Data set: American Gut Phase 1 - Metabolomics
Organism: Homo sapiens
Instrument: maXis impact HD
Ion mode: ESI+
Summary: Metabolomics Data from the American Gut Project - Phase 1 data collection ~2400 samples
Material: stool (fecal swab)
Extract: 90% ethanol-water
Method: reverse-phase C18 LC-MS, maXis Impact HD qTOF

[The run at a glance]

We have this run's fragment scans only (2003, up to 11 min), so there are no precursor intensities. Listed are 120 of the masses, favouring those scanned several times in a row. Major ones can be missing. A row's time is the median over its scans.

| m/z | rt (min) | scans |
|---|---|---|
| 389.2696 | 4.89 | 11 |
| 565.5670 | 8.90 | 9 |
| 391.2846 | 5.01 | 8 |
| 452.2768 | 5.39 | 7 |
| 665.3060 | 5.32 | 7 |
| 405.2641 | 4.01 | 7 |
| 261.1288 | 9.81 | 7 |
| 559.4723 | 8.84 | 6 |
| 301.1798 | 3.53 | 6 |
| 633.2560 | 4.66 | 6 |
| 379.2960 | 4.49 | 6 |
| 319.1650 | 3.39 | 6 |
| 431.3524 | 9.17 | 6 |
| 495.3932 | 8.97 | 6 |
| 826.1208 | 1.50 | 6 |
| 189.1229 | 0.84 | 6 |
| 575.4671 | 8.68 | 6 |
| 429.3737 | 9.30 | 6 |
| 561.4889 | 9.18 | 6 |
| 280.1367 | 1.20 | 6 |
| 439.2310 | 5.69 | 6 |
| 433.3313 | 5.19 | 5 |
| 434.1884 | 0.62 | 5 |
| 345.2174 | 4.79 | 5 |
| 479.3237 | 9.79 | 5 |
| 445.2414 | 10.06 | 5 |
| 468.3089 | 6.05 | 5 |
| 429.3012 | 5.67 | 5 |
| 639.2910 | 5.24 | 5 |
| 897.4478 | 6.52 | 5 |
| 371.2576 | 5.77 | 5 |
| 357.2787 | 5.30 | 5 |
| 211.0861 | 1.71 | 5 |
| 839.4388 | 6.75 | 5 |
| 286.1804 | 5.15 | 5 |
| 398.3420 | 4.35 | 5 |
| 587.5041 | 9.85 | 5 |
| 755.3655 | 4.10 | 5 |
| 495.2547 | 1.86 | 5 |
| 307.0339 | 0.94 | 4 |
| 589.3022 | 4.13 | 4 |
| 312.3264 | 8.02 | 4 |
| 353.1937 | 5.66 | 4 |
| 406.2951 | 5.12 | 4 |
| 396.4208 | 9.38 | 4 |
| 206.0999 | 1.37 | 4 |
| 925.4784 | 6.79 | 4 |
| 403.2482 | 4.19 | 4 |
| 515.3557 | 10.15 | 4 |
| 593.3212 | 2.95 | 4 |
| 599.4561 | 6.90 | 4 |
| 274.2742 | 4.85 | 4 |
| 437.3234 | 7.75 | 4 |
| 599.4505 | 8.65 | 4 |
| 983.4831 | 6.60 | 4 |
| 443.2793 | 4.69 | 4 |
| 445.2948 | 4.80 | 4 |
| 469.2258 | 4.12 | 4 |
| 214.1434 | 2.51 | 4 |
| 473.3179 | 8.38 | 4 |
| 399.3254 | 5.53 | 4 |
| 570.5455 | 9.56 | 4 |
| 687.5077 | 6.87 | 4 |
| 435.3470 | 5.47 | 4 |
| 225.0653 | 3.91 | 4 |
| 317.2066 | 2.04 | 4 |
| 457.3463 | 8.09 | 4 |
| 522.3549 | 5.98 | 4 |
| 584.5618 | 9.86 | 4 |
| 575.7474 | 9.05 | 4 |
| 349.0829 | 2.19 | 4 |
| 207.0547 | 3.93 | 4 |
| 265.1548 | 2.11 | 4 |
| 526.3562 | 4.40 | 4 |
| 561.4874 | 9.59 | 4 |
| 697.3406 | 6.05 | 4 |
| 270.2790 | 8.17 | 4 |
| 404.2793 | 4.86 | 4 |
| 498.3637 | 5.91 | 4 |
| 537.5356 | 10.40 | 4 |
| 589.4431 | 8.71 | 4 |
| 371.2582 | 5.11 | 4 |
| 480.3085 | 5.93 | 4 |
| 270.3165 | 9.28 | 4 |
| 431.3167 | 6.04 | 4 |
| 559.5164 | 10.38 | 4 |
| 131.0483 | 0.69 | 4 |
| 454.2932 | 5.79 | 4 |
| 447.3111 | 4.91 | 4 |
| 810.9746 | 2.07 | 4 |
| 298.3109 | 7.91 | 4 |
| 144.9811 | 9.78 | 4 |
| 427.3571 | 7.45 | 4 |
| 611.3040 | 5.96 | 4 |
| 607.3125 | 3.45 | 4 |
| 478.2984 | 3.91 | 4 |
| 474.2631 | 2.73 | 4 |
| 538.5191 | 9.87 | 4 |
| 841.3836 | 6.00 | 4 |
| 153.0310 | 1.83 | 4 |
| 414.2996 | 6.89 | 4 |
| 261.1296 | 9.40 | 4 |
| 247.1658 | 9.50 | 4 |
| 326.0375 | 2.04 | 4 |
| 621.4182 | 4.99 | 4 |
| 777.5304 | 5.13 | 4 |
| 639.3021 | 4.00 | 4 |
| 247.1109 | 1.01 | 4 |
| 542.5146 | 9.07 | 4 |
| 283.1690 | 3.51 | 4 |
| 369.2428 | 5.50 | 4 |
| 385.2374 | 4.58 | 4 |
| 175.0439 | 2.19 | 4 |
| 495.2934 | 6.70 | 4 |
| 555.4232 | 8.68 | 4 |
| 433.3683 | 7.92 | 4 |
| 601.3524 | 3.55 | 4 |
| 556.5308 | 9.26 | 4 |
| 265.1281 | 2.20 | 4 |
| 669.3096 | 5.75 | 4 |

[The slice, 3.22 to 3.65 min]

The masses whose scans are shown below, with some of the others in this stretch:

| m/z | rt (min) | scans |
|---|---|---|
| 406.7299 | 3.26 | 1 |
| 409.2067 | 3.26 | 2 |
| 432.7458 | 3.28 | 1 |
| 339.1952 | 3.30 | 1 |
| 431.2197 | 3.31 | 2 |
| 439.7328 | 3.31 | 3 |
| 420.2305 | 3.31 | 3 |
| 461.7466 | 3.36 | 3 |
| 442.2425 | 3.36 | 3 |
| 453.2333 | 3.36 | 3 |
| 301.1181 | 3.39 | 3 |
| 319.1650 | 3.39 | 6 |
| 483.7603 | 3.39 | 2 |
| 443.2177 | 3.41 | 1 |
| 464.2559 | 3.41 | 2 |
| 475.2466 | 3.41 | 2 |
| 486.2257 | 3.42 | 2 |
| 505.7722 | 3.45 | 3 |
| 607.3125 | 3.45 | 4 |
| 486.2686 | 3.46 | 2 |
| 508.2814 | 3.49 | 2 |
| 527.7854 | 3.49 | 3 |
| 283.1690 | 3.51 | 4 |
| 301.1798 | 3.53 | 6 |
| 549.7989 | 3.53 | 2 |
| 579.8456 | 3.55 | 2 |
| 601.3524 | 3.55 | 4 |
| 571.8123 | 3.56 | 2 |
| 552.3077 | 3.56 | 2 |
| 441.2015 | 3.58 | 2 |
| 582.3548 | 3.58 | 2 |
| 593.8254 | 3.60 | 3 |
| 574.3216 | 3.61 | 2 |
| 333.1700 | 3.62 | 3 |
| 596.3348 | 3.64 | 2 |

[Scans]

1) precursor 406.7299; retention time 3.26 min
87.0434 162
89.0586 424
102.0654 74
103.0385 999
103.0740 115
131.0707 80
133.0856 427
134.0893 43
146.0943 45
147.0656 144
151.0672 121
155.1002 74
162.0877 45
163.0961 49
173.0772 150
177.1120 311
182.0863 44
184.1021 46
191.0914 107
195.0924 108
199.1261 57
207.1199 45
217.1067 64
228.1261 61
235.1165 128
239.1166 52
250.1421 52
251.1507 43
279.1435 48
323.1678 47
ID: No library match. No formula scored well. Low-mass fragments fit 133.0856 C6H13O3+, 103.0385 C4H7O3+, 102.0654 C3H8N3O+, 89.0586 C4H9O2+, 87.0434 C4H7O2+. Possible markers: 133.0856 (polyethylene glycol unit), 89.0586 (polyethylene glycol unit).

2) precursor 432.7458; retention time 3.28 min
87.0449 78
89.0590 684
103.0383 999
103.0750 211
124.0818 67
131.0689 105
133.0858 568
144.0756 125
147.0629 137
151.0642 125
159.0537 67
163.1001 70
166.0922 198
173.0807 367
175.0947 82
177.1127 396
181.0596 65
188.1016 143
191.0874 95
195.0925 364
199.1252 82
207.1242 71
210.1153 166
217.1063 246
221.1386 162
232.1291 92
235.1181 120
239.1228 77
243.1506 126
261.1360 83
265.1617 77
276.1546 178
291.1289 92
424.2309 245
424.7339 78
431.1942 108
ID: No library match. No formula scored well. Low-mass fragments fit 144.0756 C5H10N3O2+, 133.0858 C6H13O3+, 103.0383 C4H7O3+, 89.0590 C4H9O2+. Possible markers: 133.0858 (polyethylene glycol unit), 89.0590 (polyethylene glycol unit).

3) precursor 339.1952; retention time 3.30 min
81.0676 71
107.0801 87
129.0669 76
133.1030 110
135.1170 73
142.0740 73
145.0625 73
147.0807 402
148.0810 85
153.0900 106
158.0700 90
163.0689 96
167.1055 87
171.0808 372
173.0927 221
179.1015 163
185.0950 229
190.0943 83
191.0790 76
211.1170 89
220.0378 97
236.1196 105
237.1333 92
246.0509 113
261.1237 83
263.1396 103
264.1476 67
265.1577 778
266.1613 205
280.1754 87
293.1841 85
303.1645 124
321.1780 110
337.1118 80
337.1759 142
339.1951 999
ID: The ion is C22H27O3+.

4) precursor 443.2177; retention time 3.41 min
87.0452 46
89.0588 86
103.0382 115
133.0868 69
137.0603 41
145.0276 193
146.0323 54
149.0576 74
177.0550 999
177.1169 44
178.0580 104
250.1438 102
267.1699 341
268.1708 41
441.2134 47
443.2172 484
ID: The ion is C24H31N2O6+.

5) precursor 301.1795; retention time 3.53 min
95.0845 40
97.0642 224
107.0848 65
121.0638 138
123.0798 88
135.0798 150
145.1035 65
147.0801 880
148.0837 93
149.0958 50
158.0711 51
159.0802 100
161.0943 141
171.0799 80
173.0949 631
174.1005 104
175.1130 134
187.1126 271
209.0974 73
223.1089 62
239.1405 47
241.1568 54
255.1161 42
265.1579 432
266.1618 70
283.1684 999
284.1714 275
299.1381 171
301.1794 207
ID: The ion is C19H25O3+.
Annotated peaks:
- m/z 95.0845 C7H11+
- m/z 97.0642 C6H9O+
- m/z 107.0848 C8H11+ (loss of C11H14O3)
- m/z 121.0638 C8H9O+ (loss of C11H16O2)
- m/z 123.0798 C8H11O+ (loss of C11H14O2)
- m/z 135.0798 C9H11O+ (loss of C10H14O2)
- m/z 147.0801 C10H11O+ (loss of C9H14O2)
- m/z 149.0958 C10H13O+ (loss of C9H12O2)
- m/z 159.0802 C11H11O+ (loss of C8H14O2)
- m/z 171.0799 C12H11O+ (loss of C7H14O2)
- m/z 173.0949 C12H13O+ (loss of C7H12O2)
- m/z 241.1568 C17H21O+ (loss of C2H4O2)
- m/z 265.1579 C19H21O+ (loss of 2 H2O)
- m/z 283.1684 C19H23O2+ (loss of H2O)
- m/z 301.1794 C19H25O3+ (precursor)

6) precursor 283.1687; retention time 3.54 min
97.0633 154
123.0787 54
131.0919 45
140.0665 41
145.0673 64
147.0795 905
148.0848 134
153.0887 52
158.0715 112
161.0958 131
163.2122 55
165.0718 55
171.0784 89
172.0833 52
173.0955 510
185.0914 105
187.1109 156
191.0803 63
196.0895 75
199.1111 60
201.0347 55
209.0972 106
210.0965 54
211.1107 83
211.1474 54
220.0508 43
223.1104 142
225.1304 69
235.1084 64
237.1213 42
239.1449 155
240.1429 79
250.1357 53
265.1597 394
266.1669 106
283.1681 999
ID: The ion is C19H23O2+.
Annotated peaks:
- m/z 147.0795 C10H11O+ (loss of C9H12O)
- m/z 158.0715 C11H10O+•
- m/z 161.0958 C11H13O+ (loss of C8H10O)
- m/z 173.0955 C12H13O+ (loss of C7H10O)
- m/z 187.1109 C13H15O+ (loss of C6H8O)
- m/z 199.1111 C14H15O+ (loss of C5H8O)
- m/z 211.1107 C15H15O+ (loss of C4H8O)
- m/z 211.1474 C16H19+ (loss of C3H4O2)
- m/z 223.1104 C16H15O+ (loss of C3H8O)
- m/z 266.1669 C19H22O+•
- m/z 283.1681 C19H23O2+ (precursor)
Chance of each structure:
- CC12C=CC(=O)C=C1CCC1C2=CCC2(C)C(=O)CCC12 as [M+H]+ 0.19
- CC12C=CC(=O)C=C1CCC1C2C(O)CC2(C)C(=O)CCC12 as [M+H-H2O]+ 0.14
- something else 0.67

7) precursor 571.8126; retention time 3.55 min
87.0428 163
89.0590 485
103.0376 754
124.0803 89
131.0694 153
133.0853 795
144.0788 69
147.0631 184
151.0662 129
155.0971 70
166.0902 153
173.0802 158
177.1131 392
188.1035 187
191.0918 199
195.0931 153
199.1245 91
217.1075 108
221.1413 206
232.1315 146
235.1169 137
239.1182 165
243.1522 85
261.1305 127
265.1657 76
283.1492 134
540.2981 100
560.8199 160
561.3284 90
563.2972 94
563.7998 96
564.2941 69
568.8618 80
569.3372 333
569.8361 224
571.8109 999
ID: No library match. No formula scored well. Low-mass fragments fit 89.0590 C4H9O2+, 87.0428 C4H7O2+. Possible markers: 89.0590 (polyethylene glycol unit).

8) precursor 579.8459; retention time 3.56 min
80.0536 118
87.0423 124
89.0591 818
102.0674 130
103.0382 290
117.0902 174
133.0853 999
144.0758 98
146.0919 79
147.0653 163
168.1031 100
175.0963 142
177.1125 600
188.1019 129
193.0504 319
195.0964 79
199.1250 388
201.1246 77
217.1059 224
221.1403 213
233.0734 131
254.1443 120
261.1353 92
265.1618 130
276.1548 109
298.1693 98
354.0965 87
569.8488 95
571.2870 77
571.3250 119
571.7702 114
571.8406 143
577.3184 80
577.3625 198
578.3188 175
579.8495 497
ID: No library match. No formula scored well. Low-mass fragments fit 144.0758 C5H10N3O2+, 103.0382 C4H7O3+, 89.0591 C4H9O2+. Possible markers: 89.0591 (polyethylene glycol unit).

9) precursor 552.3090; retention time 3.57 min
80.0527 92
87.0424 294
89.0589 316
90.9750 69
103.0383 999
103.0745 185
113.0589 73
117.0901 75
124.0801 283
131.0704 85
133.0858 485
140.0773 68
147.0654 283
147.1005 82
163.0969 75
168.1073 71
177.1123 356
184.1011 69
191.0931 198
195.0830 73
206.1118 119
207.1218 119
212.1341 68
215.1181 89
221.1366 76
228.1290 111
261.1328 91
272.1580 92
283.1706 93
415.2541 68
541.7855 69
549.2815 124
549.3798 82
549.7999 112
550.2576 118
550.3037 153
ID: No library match. Tentative formulas, best first: C28H46N3O6S+, score 0.08. Low-mass fragments fit 133.0858 C6H13O3+, 131.0704 C6H11O3+, 103.0383 C4H7O3+, 89.0589 C4H9O2+. Possible markers: 133.0858 (polyethylene glycol unit), 89.0589 (polyethylene glycol unit).

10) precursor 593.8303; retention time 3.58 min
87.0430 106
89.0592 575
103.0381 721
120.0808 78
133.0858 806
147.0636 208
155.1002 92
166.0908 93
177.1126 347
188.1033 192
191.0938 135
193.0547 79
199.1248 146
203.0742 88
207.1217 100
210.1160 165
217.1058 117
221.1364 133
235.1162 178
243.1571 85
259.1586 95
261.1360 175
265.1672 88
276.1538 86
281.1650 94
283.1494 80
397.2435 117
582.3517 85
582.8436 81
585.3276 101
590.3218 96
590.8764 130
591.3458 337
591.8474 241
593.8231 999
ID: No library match. No formula scored well. Low-mass fragments fit 133.0858 C6H13O3+, 120.0808 C8H10N+, 103.0381 C4H7O3+, 89.0592 C4H9O2+, 87.0430 C4H7O2+. Possible markers: 133.0858 (polyethylene glycol unit), 89.0592 (polyethylene glycol unit).

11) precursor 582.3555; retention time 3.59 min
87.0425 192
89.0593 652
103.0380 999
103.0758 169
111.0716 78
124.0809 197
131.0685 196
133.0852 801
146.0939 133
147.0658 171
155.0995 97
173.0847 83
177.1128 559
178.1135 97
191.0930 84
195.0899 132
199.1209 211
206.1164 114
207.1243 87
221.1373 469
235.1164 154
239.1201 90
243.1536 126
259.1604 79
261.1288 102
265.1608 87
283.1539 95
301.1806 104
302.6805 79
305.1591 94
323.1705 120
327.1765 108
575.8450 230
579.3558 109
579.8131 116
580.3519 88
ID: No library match. No formula scored well. Low-mass fragments fit 103.0758 C5H11O2+, 103.0380 C4H7O3+, 89.0593 C4H9O2+. Possible markers: 89.0593 (polyethylene glycol unit).

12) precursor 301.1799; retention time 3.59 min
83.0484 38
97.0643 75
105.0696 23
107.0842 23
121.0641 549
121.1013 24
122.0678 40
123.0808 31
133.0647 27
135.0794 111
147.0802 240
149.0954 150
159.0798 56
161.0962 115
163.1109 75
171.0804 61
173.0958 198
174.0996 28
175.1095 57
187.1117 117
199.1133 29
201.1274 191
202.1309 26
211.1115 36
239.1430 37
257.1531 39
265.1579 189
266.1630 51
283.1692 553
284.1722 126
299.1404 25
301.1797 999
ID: The ion is C19H25O3+. Likely class: Steroids and steroid derivatives.
Annotated peaks:
- m/z 83.0484 C5H7O+
- m/z 97.0643 C6H9O+
- m/z 105.0696 C8H9+ (loss of C11H16O3)
- m/z 107.0842 C8H11+ (loss of C11H14O3)
- m/z 121.0641 C8H9O+ (loss of C11H16O2)
- m/z 121.1013 C9H13+ (loss of C10H12O3)
- m/z 123.0808 C8H11O+ (loss of C11H14O2)
- m/z 133.0647 C9H9O+ (loss of C10H16O2)
- m/z 135.0794 C9H11O+ (loss of C10H14O2)
- m/z 147.0802 C10H11O+ (loss of C9H14O2)
- m/z 149.0954 C10H13O+ (loss of C9H12O2)
- m/z 159.0798 C11H11O+ (loss of C8H14O2)
- m/z 161.0962 C11H13O+ (loss of C8H12O2)
- m/z 163.1109 C11H15O+ (loss of C8H10O2)
- m/z 171.0804 C12H11O+ (loss of C7H14O2)
- m/z 173.0958 C12H13O+ (loss of C7H12O2)
- m/z 187.1117 C13H15O+ (loss of C6H10O2)
- m/z 201.1274 C14H17O+ (loss of C5H8O2)
- m/z 211.1115 C15H15O+ (loss of C4H10O2)
- m/z 239.1430 C17H19O+ (loss of C2H6O2)
- m/z 257.1531 C17H21O2+ (loss of C2H4O)
- m/z 265.1579 C19H21O+ (loss of 2 H2O)
- m/z 283.1692 C19H23O2+ (loss of H2O)
- m/z 301.1797 C19H25O3+ (precursor)

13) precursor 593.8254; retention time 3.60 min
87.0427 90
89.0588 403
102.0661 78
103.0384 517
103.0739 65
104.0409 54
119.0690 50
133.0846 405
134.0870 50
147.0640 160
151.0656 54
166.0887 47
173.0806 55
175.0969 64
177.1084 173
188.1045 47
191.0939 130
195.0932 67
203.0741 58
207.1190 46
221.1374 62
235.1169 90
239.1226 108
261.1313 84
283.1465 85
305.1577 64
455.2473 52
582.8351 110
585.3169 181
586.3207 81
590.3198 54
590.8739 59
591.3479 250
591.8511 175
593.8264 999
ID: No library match. No formula scored well. Low-mass fragments fit 119.0690 C5H11O3+, 103.0384 C4H7O3+, 89.0588 C4H9O2+. Possible markers: 89.0588 (polyethylene glycol unit).

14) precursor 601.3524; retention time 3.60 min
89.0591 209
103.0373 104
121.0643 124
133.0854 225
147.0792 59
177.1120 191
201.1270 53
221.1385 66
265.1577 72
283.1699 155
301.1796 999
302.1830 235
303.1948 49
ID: The ion is C38H49O6+.
Annotated peaks:
- m/z 121.0643 C8H9O+
- m/z 147.0792 C10H11O+
- m/z 201.1270 C14H17O+
- m/z 265.1577 C19H21O+
- m/z 301.1796 C19H25O3+
- m/z 303.1948 C19H27O3+

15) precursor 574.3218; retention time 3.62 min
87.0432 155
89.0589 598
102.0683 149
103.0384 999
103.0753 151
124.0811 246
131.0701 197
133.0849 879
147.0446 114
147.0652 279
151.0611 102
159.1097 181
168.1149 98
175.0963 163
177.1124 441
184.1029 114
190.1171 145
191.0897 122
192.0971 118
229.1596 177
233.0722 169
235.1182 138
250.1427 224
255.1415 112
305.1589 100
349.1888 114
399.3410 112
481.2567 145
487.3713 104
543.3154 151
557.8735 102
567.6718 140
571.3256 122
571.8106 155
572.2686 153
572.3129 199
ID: Ion formula probably C28H48NO11+.
Annotated peaks:
- m/z 87.0432 C4H7O2+
- m/z 89.0589 C4H9O2+
- m/z 103.0384 C4H7O3+
- m/z 103.0753 C5H11O2+
- m/z 131.0701 C6H11O3+
- m/z 133.0849 C6H13O3+
- m/z 147.0652 C6H11O4+
- m/z 175.0963 C8H15O4+
- m/z 177.1124 C8H17O4+
- m/z 191.0897 C8H15O5+
- m/z 235.1182 C13H17NO3+•
- m/z 250.1427 C14H20NO3+
- m/z 255.1415 C10H23O7+
- m/z 305.1589 C14H25O7+
- m/z 349.1888 C19H27NO5+•

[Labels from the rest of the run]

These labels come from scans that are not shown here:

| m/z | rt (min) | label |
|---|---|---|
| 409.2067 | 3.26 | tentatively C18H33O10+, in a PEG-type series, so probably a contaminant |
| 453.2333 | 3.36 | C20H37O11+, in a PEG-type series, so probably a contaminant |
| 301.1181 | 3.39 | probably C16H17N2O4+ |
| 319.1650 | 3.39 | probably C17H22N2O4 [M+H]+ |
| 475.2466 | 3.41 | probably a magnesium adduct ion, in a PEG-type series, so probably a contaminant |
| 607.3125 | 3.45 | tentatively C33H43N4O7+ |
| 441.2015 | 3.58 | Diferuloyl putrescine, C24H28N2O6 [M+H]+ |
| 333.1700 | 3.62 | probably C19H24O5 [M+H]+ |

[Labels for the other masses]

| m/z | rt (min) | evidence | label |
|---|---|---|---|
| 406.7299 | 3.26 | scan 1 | unknown |
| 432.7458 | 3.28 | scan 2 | unknown |
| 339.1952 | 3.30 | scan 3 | probably C22H27O3+ |
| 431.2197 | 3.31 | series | probably an ethoxylated polymer, in a series 44.026 Da apart in neutral mass |
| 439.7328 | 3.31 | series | probably an ethoxylated polymer, in a series 44.026 Da apart in neutral mass |
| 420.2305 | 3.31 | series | probably an ethoxylated polymer, in a series 44.026 Da apart in neutral mass |
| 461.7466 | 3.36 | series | probably an ethoxylated polymer, in a series 44.026 Da apart in neutral mass |
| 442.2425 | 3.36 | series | probably an ethoxylated polymer, in a series 44.026 Da apart in neutral mass |
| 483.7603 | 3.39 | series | probably an ethoxylated polymer, in a series 44.026 Da apart in neutral mass |
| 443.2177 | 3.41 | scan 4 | probably C24H31N2O6+ |
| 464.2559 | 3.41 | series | probably an ethoxylated polymer, in a series 44.026 Da apart in neutral mass |
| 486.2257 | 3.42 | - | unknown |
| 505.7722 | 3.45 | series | probably an ethoxylated polymer, in a series 44.026 Da apart in neutral mass |
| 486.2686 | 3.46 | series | probably an ethoxylated polymer, in a series 44.026 Da apart in neutral mass |
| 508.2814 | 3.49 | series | probably an ethoxylated polymer, in a series 44.026 Da apart in neutral mass |
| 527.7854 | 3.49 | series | probably an ethoxylated polymer, in a series 44.026 Da apart in neutral mass |
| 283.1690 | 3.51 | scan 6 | C19H23O2+ |
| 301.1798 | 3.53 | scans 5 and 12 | C19H25O3+ |
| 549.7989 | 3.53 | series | probably an ethoxylated polymer, in a series 44.026 Da apart in neutral mass |
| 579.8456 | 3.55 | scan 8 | unknown |
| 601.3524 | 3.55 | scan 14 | C38H49O6+ |
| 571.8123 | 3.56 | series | probably an ethoxylated polymer, in a series 44.026 Da apart in neutral mass |
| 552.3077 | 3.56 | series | probably an ethoxylated polymer, in a series 44.026 Da apart in neutral mass |
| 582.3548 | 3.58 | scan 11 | unknown |
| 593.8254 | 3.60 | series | probably an ethoxylated polymer, in a series 44.026 Da apart in neutral mass |
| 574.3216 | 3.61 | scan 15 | tentatively C28H48NO11+, in a PEG-type series, so probably a contaminant |
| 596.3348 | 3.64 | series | probably an ethoxylated polymer, in a series 44.026 Da apart in neutral mass |